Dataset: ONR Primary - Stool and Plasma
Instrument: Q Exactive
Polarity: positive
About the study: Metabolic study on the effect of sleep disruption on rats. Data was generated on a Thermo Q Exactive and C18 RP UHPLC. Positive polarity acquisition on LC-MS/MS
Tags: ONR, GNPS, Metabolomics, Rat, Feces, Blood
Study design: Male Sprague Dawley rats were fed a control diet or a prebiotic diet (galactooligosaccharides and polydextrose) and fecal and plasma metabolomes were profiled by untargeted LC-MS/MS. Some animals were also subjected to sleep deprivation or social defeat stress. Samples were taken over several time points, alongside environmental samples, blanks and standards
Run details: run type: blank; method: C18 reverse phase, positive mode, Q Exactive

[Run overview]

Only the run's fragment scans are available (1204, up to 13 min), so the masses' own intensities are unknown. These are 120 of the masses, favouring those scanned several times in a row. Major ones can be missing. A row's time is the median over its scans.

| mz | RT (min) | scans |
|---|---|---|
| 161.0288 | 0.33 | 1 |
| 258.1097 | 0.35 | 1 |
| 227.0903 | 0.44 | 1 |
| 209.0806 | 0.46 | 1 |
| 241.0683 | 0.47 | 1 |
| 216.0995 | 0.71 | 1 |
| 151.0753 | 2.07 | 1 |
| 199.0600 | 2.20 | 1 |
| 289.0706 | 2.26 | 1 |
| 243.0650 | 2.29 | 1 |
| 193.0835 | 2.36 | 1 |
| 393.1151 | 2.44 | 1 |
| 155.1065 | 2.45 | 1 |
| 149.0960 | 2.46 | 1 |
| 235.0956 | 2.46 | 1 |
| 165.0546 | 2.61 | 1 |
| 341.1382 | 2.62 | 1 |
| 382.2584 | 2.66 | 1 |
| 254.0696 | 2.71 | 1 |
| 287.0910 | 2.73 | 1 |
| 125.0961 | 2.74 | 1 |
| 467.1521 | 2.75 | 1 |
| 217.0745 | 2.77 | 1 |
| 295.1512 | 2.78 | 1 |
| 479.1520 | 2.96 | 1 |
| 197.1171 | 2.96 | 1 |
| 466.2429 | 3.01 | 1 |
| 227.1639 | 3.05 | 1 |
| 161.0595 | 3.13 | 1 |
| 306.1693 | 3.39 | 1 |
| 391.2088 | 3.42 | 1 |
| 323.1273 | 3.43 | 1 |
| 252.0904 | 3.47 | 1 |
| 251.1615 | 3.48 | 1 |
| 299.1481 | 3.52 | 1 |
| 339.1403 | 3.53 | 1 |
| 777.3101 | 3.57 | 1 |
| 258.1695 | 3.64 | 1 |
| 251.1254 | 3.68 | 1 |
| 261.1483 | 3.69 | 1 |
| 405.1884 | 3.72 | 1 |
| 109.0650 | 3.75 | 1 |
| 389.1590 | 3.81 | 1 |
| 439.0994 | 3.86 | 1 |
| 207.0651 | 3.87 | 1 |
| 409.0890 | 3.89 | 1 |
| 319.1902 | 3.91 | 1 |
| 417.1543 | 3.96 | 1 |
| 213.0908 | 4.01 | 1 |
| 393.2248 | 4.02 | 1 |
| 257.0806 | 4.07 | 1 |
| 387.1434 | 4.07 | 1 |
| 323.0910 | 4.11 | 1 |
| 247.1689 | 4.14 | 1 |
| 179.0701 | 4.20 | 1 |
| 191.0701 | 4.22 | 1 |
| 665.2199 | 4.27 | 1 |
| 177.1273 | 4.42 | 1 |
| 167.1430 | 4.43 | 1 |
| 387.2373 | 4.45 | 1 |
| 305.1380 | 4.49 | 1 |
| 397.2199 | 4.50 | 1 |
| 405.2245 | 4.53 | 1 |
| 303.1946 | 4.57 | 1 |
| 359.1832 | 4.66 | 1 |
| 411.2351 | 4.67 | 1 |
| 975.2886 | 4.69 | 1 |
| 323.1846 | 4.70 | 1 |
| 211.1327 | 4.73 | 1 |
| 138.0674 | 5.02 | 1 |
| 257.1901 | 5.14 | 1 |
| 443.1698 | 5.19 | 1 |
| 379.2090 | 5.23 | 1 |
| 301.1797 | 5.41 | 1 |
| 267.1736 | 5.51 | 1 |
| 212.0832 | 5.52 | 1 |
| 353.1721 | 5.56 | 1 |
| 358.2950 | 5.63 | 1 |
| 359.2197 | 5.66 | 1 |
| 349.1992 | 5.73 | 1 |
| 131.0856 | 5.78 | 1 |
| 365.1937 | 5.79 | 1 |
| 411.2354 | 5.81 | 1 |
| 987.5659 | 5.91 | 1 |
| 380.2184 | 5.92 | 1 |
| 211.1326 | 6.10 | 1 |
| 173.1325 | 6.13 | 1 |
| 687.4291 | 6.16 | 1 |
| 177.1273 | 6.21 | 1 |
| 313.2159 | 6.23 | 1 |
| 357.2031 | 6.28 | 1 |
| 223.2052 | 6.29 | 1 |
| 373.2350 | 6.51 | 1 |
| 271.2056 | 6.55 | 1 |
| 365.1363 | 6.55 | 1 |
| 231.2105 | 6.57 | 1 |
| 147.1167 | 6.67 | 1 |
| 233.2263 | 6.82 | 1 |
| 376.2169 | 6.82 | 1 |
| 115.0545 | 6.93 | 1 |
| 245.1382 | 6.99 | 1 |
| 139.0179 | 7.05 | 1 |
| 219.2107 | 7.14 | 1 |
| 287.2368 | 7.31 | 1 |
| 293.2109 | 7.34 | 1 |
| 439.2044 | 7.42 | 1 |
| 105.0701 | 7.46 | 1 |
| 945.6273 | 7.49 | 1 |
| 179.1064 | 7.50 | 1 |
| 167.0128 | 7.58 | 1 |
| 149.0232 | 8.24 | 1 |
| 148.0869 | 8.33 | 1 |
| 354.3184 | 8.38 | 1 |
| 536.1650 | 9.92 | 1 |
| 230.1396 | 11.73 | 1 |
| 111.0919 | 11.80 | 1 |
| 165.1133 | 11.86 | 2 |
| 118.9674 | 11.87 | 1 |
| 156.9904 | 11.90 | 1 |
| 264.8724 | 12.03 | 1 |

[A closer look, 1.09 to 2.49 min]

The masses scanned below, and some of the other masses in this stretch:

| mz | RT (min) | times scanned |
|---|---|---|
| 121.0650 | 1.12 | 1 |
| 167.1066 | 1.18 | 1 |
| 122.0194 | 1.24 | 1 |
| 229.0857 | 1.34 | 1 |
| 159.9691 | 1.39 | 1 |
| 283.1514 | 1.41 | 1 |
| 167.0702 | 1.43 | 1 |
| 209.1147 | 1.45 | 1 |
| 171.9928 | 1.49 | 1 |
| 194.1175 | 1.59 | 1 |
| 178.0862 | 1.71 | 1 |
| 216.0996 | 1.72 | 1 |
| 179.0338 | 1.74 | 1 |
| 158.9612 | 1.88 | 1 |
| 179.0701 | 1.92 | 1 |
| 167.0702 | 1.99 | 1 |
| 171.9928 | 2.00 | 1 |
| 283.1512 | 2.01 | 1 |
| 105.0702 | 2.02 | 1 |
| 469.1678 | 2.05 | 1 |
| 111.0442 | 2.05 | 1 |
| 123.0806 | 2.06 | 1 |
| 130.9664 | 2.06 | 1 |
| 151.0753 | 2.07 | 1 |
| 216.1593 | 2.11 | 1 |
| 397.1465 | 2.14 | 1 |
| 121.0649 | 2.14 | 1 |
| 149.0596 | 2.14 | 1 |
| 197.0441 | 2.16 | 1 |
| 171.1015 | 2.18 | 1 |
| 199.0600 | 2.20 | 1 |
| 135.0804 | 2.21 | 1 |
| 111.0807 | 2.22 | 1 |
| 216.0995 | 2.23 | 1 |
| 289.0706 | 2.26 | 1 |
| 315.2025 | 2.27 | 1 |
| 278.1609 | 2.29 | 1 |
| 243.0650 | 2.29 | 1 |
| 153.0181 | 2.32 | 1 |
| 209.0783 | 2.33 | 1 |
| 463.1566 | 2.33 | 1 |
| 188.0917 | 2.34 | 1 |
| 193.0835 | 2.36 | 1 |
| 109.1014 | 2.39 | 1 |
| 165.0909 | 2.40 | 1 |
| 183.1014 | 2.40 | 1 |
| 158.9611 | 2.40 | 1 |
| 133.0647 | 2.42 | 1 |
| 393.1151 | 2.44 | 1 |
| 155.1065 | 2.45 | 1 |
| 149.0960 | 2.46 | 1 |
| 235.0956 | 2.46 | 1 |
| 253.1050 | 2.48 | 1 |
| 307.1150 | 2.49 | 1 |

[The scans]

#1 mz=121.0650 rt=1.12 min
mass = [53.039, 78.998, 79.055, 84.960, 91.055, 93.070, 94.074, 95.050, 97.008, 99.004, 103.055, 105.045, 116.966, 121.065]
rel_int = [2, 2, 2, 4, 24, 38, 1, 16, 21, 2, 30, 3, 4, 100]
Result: Composition C8H9O+; not identified further.
Assigned peaks: m/z 53.039 C4H5+; m/z 79.055 C6H7+; m/z 91.055 C7H7+; m/z 93.070 C7H9+; m/z 95.050 C6H7O+; m/z 103.055 C8H7+; m/z 121.065 C8H9O+ (precursor)

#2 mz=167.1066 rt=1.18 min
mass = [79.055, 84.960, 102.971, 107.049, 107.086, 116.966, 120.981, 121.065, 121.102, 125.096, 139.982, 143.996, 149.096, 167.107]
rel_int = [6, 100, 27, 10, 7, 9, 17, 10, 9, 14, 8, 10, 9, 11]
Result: Ion C10H15O2+, likely [M+H]+ of C10H14O2; structure open. Much of the strong signal is not assigned to this ion.

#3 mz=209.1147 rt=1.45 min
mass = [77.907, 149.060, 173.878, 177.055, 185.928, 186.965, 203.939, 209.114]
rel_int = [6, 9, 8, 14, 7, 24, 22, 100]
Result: Tentative composition C10H18NaO3+. This spectrum alone may not be enough to confirm it.

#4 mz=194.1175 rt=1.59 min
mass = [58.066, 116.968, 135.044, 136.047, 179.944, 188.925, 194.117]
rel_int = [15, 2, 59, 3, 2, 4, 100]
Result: Composition C11H16NO2+; not identified further.
Assigned peaks: m/z 58.066 C3H8N+; m/z 135.044 C8H7O2+; m/z 194.117 C11H16NO2+ (precursor)
Ranked candidates for C11H16NO2 [M]+: (4-carboxyphenyl)methyl-trimethylazanium, C[N+](C)(C)Cc1ccc(C(=O)O)cc1: 0.15; C[N+](C)(C)CC(=O)c1ccc(O)cc1 (in silico): 0.07; other: 0.78

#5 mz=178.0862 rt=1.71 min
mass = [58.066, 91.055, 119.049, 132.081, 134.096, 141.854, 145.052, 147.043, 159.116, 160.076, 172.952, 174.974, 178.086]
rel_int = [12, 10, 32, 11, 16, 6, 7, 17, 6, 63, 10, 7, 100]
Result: Composition C10H12NO2+; not identified further.
Assigned peaks: m/z 58.066 C3H8N+; m/z 91.055 C7H7+; m/z 119.049 C8H7O+; m/z 132.081 C9H10N+; m/z 134.096 C9H12N+; m/z 145.052 C9H7NO+•; m/z 147.043 C9H7O2+; m/z 160.076 C10H10NO+; m/z 178.086 C10H12NO2+ (precursor)

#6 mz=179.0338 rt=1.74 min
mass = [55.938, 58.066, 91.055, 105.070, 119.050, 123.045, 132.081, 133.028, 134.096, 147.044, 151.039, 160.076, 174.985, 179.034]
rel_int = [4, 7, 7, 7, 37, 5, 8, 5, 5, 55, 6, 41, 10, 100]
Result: Ion C9H7O4+, likely [M+H]+ of C9H6O4; structure open.

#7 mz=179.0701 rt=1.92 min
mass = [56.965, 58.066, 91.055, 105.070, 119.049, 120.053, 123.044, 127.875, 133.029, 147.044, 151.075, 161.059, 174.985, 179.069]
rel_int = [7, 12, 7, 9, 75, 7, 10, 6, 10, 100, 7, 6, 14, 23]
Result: Likely Methyl 4-hydroxycinnamate, COC(=O)C=Cc1ccc(O)cc1 or a close isomer (C10H10O3, [M+H]+). Class: Cinnamic acids and derivatives.
Assigned peaks: m/z 91.055 C7H7+; m/z 105.070 C8H9+; m/z 119.049 C8H7O+; m/z 123.044 C7H7O2+; m/z 133.029 C8H5O2+; m/z 147.044 C9H7O2+; m/z 151.075 C9H11O2+; m/z 161.059 C10H9O2+; m/z 179.069 C10H11O3+ (precursor)
Ranked candidates for C10H10O3 [M+H]+: Methyl 4-hydroxycinnamate, COC(=O)C=Cc1ccc(O)cc1: 0.31; methyl (2E)-3-(3-hydroxyphenyl)acrylate, COC(=O)C=Cc1cccc(O)c1: 0.04; other: 0.65

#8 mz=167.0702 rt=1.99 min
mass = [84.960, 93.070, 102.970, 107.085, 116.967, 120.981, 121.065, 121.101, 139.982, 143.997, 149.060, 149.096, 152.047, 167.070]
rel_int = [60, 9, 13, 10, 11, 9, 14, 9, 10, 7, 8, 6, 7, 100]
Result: Composition C9H11O3+; not identified further.

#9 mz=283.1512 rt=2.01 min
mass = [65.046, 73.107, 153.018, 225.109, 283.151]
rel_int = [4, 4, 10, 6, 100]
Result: Tentative composition C13H24NaO5+.

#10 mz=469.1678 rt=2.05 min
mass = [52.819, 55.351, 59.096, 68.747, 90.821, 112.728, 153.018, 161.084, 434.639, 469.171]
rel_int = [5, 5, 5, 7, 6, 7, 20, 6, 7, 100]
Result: Composition C20H30NaO11+; not identified further. This scan alone may not settle the call.

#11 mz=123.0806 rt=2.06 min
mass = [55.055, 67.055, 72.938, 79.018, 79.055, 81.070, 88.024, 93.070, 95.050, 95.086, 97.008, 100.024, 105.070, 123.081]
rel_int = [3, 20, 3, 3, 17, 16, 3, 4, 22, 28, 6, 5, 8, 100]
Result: Composition C8H11O+; not identified further.
Assigned peaks: m/z 55.055 C4H7+; m/z 67.055 C5H7+; m/z 79.018 C5H3O+; m/z 79.055 C6H7+; m/z 81.070 C6H9+; m/z 93.070 C7H9+; m/z 95.050 C6H7O+; m/z 95.086 C7H11+; m/z 105.070 C8H9+; m/z 123.081 C8H11O+ (precursor)

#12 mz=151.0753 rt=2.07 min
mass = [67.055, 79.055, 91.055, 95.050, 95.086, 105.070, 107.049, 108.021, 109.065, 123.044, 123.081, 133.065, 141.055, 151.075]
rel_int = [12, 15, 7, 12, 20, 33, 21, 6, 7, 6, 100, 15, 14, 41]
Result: Composition C9H11O2+; not identified further.
Assigned peaks: m/z 67.055 C5H7+; m/z 79.055 C6H7+; m/z 91.055 C7H7+; m/z 95.050 C6H7O+; m/z 95.086 C7H11+; m/z 105.070 C8H9+; m/z 107.049 C7H7O+; m/z 109.065 C7H9O+; m/z 123.044 C7H7O2+; m/z 123.081 C8H11O+; m/z 133.065 C9H9O+; m/z 151.075 C9H11O2+ (precursor)
Ranked candidates for C9H12O3 [M+H-H2O]+: 4-(cyclopenten-1-yl)-4-oxobutanoic acid, O=C(O)CCC(=O)C1=CCCC1: 0.12; 3-(4-oxocyclohex-2-en-1-yl)propanoic acid, O=C(O)CCC1C=CC(=O)CC1: 0.08; other: 0.80

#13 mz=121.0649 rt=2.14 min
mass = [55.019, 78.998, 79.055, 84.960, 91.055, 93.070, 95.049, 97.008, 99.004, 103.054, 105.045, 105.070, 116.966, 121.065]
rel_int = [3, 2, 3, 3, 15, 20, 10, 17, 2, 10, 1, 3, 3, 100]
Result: Composition C8H9O+; not identified further.
Assigned peaks: m/z 55.019 C3H3O+; m/z 79.055 C6H7+; m/z 91.055 C7H7+; m/z 93.070 C7H9+; m/z 95.049 C6H7O+; m/z 103.054 C8H7+; m/z 121.065 C8H9O+ (precursor)

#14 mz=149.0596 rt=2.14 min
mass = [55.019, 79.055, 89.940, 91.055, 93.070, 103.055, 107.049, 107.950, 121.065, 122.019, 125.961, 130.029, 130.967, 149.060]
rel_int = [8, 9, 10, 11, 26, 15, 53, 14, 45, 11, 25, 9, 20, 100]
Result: Composition C9H9O2+; not identified further.
Assigned peaks: m/z 55.019 C3H3O+; m/z 79.055 C6H7+; m/z 91.055 C7H7+; m/z 93.070 C7H9+; m/z 103.055 C8H7+; m/z 107.049 C7H7O+; m/z 121.065 C8H9O+; m/z 149.060 C9H9O2+ (precursor)

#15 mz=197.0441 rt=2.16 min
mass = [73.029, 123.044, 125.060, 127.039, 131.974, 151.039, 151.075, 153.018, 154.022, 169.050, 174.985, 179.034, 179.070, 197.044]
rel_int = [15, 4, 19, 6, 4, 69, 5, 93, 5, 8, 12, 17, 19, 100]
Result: Ion C9H9O5+, likely [M+H]+ of C9H8O5; structure open.
Assigned peaks: m/z 73.029 C3H5O2+; m/z 123.044 C7H7O2+; m/z 125.060 C7H9O2+; m/z 127.039 C6H7O3+; m/z 151.039 C8H7O3+; m/z 153.018 C7H5O4+; m/z 169.050 C8H9O4+; m/z 179.034 C9H7O4+; m/z 197.044 C9H9O5+ (precursor)
Ranked candidates for C9H8O5 [M+H]+: O=C1CC(O)Oc2cc(O)cc(O)c21 (in silico): 0.14; 3,5,7-trihydroxy-2,3-dihydrochromen-4-one, O=C1c2c(O)cc(O)cc2OCC1O: 0.07; other: 0.79

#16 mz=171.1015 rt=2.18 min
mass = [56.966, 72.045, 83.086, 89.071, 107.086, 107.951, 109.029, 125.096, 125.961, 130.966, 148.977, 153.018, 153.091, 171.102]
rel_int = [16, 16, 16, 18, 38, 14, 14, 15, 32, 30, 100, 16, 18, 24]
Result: Tentative composition C9H15O3+. Much of the strong signal is not assigned to this ion.

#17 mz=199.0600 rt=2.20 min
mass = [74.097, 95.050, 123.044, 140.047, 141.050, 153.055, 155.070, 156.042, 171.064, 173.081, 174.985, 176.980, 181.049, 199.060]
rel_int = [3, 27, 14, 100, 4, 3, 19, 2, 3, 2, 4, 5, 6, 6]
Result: Neutral formula C9H10O5 ([M+H]+); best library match Syringic acid, SMILES COc1cc(C(=O)O)cc(OC)c1O. Compound class: Benzenoids > Benzene and substituted derivatives.
Assigned peaks: m/z 95.050 C6H7O+; m/z 123.044 C7H7O2+; m/z 140.047 C7H8O3+•; m/z 155.070 C8H11O3+; m/z 181.049 C9H9O4+; m/z 199.060 C9H11O5+ (precursor)

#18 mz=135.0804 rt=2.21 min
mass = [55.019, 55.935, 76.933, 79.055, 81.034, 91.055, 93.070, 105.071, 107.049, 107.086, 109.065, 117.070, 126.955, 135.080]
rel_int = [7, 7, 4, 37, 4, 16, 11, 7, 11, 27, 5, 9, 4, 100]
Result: Composition C9H11O+; not identified further.
Assigned peaks: m/z 55.019 C3H3O+; m/z 79.055 C6H7+; m/z 81.034 C5H5O+; m/z 91.055 C7H7+; m/z 93.070 C7H9+; m/z 105.071 C8H9+; m/z 107.049 C7H7O+; m/z 107.086 C8H11+; m/z 109.065 C7H9O+; m/z 117.070 C9H9+; m/z 135.080 C9H11O+ (precursor)
Ranked candidates for C9H12O2 [M+H-H2O]+: 3a-hydroxy-5,6,7,7a-tetrahydro-4H-inden-1-one, O=C1C=CC2(O)CCCCC12: 0.05; 7-hydroxy-3a,4,5,6,7,7a-hexahydroinden-1-one, O=C1C=CC2CCCC(O)C12: 0.03; 3-(cyclohexen-1-yl)prop-2-enoic acid, O=C(O)C=CC1=CCCCC1: 0.03; other: 0.89

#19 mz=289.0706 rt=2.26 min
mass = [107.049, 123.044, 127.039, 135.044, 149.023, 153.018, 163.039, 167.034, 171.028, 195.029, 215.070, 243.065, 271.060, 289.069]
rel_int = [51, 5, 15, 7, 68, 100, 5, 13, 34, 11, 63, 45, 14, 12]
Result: Level 2: Dihydrokaempferol | C15H12O6 | [M+H]+ | O=C1c2c(O)cc(O)cc2OC(c2ccc(O)cc2)C1O. Class: Flavonoids.
Assigned peaks: m/z 107.049 C7H7O+; m/z 123.044 C7H7O2+; m/z 127.039 C6H7O3+; m/z 135.044 C8H7O2+; m/z 149.023 C8H5O3+; m/z 153.018 C7H5O4+; m/z 163.039 C9H7O3+; m/z 167.034 C8H7O4+; m/z 195.029 C9H7O5+ from *C1Oc2cc(O)cc(O)c2C(=O)C1O; m/z 215.070 C13H11O3+; m/z 243.065 C14H11O4+; m/z 271.060 C15H11O5+; m/z 289.069 C15H13O6+ (precursor)

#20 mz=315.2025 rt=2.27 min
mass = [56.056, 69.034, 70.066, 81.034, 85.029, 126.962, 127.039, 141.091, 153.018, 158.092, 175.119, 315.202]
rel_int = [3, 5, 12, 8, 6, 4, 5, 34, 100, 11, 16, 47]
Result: Tentative composition C14H27N4O4+.
Assigned peaks: m/z 69.034 C4H5O+; m/z 70.066 C4H8N+; m/z 81.034 C5H5O+; m/z 85.029 C4H5O2+; m/z 127.039 C6H7O3+; m/z 141.091 C8H13O2+; m/z 153.018 C7H5O4+; m/z 158.092 C6H12N3O2+; m/z 175.119 C6H15N4O2+; m/z 315.202 C14H27N4O4+ (precursor)
Ranked candidates for C14H26N4O4 [M+H]+: CCCCCC(=O)CC(=O)NC(CCCNC(=N)N)C(=O)O (in silico): 0.12; other: 0.88

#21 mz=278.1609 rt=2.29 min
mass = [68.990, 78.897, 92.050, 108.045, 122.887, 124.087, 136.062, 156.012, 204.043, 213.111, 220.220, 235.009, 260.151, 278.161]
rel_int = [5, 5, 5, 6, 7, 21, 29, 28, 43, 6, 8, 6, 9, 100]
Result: Mass differences fit H2O to 260.151. Fragments with one fitting formula: 136.062 C5H6N5+, 124.087 C6H10N3+. Often a marker: 136.062 (protonated adenine); isomers are possible.

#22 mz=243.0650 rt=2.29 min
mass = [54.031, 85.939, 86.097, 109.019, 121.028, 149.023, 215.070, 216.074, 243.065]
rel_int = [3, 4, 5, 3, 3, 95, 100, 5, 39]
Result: Ion C14H11O4+, likely [M+H]+ of C14H10O4; structure open.
Assigned peaks: m/z 149.023 C8H5O3+; m/z 215.070 C13H11O3+; m/z 243.065 C14H11O4+ (precursor)
Ranked candidates for C14H10O4 [M+H]+: 6-hydroxy-3-(4-hydroxyphenyl)-3H-1-benzofuran-2-one, O=C1Oc2cc(O)ccc2C1c1ccc(O)cc1: 0.11; other: 0.89

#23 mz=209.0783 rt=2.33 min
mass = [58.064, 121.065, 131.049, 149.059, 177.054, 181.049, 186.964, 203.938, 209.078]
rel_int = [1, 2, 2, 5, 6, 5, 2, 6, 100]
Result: Not annotated.

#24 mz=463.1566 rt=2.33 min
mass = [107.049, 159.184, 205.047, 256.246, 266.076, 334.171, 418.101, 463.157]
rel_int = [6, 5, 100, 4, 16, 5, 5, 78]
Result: Tentatively COc1cc(C(O)C(CO)Oc2c(OC)cc(C(O)C(O)CO)cc2OC)ccc1O (C21H28O10, [M+Na]+). This scan alone may not settle the call.
Assigned peaks: m/z 107.049 C7H7O+; m/z 205.047 C9H10NaO4+; m/z 266.076 C11H15NaO6+•; m/z 463.157 C21H28NaO10+ (precursor)
Ranked candidates for C21H28O10 [M+Na]+: COc1cc(C(O)C(CO)Oc2c(OC)cc(C(O)C(O)CO)cc2OC)ccc1O: 0.55; other: 0.45

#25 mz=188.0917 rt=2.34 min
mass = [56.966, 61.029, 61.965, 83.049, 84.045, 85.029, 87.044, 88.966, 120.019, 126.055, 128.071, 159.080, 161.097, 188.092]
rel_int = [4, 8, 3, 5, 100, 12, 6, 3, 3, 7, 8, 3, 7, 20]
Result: Composition C8H14NO4+; not identified further.
Assigned peaks: m/z 61.029 C2H5O2+; m/z 83.049 C5H7O+; m/z 84.045 C4H6NO+; m/z 85.029 C4H5O2+; m/z 87.044 C4H7O2+; m/z 126.055 C6H8NO2+; m/z 128.071 C6H10NO2+; m/z 188.092 C8H14NO4+ (precursor)
Ranked candidates for C8H15NO5 [M+H-H2O]+: 2-(Acetylamino)-2,6-Dideoxy-Alpha-Galactopyranose, CC(=O)NC1C(O)OC(C)C(O)C1O: 0.44; N-(3,4,5-trihydroxy-6-methyloxan-2-yl)acetamide, CC(=O)NC1OC(C)C(O)C(O)C1O: 0.05; other: 0.51

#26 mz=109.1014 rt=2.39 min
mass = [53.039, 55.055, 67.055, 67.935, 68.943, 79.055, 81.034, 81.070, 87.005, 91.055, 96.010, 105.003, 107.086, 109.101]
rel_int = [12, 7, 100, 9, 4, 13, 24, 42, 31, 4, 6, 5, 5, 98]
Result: Composition C8H13+; not identified further.
Assigned peaks: m/z 53.039 C4H5+; m/z 55.055 C4H7+; m/z 67.055 C5H7+; m/z 79.055 C6H7+; m/z 81.070 C6H9+; m/z 109.101 C8H13+ (precursor)

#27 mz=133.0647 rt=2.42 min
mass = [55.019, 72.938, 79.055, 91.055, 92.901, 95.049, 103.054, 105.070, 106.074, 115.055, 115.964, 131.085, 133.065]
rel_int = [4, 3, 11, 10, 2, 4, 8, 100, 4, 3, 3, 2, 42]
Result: Composition C9H9O+; not identified further. Possibly formed in the source.
Assigned peaks: m/z 79.055 C6H7+; m/z 91.055 C7H7+; m/z 95.049 C6H7O+; m/z 103.054 C8H7+; m/z 105.070 C8H9+; m/z 133.065 C9H9O+ (precursor)

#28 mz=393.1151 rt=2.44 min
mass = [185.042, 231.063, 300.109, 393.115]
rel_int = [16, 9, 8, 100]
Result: Ion C17H22NaO9+, likely [M+Na]+ of C17H22O9; structure open.
Assigned peaks: m/z 185.042 C6H10NaO5+; m/z 231.063 C11H12NaO4+; m/z 393.115 C17H22NaO9+ (precursor)
Ranked candidates for C17H22O9 [M+Na]+: Aceratioside, O=C(O)C1CCc2c(cc(O)cc2OC2OC(CO)C(O)C(O)C2O)C1: 0.38; COc1cc(C=CC(=O)OC2OC(CO)C(O)C(O)C2O)cc(OC)c1: 0.15; COc1cccc(OC)c1C=CC(=O)OC1OC(CO)C(O)C(O)C1O: 0.09; other: 0.38

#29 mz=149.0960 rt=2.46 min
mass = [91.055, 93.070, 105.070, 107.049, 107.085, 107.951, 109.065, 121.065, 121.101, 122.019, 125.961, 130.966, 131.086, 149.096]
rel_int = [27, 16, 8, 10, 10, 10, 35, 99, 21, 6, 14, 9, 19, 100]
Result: Composition C10H13O+; not identified further.
Assigned peaks: m/z 91.055 C7H7+; m/z 93.070 C7H9+; m/z 105.070 C8H9+; m/z 107.049 C7H7O+; m/z 107.085 C8H11+; m/z 109.065 C7H9O+; m/z 121.065 C8H9O+; m/z 121.101 C9H13+; m/z 131.086 C10H11+; m/z 149.096 C10H13O+ (precursor)

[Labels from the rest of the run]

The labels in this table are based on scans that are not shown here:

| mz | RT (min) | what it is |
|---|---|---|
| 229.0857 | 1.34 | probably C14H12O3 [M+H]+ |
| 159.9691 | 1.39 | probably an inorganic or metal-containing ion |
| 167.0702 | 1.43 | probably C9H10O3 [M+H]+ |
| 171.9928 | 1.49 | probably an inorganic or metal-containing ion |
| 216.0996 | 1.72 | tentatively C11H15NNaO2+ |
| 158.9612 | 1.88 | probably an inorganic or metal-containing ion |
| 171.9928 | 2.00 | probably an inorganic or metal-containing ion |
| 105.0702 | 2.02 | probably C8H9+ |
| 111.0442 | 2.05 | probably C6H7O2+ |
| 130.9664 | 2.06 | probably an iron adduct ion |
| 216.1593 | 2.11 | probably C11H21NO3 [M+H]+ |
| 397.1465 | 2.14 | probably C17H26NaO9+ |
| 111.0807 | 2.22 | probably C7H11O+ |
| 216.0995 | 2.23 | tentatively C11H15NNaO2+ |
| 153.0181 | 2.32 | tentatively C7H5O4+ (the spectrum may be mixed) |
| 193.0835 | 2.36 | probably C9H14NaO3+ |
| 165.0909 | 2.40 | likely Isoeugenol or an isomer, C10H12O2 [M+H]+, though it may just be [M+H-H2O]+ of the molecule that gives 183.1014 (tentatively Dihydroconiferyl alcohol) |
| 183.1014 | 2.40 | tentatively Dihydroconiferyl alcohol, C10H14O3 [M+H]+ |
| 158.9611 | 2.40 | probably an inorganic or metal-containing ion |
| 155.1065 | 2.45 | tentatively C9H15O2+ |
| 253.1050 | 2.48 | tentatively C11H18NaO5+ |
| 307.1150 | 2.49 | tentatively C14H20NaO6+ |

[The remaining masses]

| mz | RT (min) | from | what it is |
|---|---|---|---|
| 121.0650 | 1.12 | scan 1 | C8H9O+ |
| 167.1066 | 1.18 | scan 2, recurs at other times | probably C10H14O2 [M+H]+ (the spectrum may be mixed) (perhaps background, or a peak's tail) |
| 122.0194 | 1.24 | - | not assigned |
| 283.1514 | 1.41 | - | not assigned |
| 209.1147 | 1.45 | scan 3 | tentatively C10H18NaO3+ |
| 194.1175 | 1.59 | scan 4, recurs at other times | C11H16NO2+ (perhaps background, or a peak's tail) |
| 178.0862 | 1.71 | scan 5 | C10H12NO2+ |
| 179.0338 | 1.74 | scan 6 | probably C9H6O4 [M+H]+ |
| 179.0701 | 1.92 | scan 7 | likely Methyl 4-hydroxycinnamate or an isomer, C10H10O3 [M+H]+ |
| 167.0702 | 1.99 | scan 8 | probably C9H11O3+ |
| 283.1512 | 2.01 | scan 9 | tentatively C13H24NaO5+ |
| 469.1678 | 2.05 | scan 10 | probably C20H30NaO11+ |
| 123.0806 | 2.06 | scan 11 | C8H11O+ |
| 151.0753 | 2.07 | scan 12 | C9H11O2+ |
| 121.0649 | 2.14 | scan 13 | C8H9O+ |
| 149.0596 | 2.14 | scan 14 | C9H9O2+ |
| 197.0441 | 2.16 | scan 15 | probably C9H8O5 [M+H]+ |
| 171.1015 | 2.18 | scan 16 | tentatively C9H15O3+ (the spectrum may be mixed) |
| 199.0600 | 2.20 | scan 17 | putatively Syringic acid, C9H10O5 [M+H]+ |
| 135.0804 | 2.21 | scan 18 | C9H11O+ |
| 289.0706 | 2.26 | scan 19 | putatively Dihydrokaempferol, C15H12O6 [M+H]+ |
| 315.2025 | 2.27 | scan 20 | tentatively C14H27N4O4+ |
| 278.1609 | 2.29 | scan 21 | not assigned |
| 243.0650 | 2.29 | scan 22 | probably C14H10O4 [M+H]+ |
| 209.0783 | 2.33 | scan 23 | not assigned |
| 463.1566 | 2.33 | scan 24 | tentatively COc1cc(C(O)C(CO)Oc2c(OC)cc(C(O)C(O)CO)cc2OC)ccc1O, C21H28O10 [M+Na]+ |
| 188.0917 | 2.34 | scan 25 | C8H14NO4+ |
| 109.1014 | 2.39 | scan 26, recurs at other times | C8H13+ (perhaps background, or a peak's tail) |
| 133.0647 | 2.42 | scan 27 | C9H9O+ |
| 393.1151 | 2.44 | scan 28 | probably C17H22O9 [M+Na]+ |
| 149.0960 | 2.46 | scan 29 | C10H13O+ |
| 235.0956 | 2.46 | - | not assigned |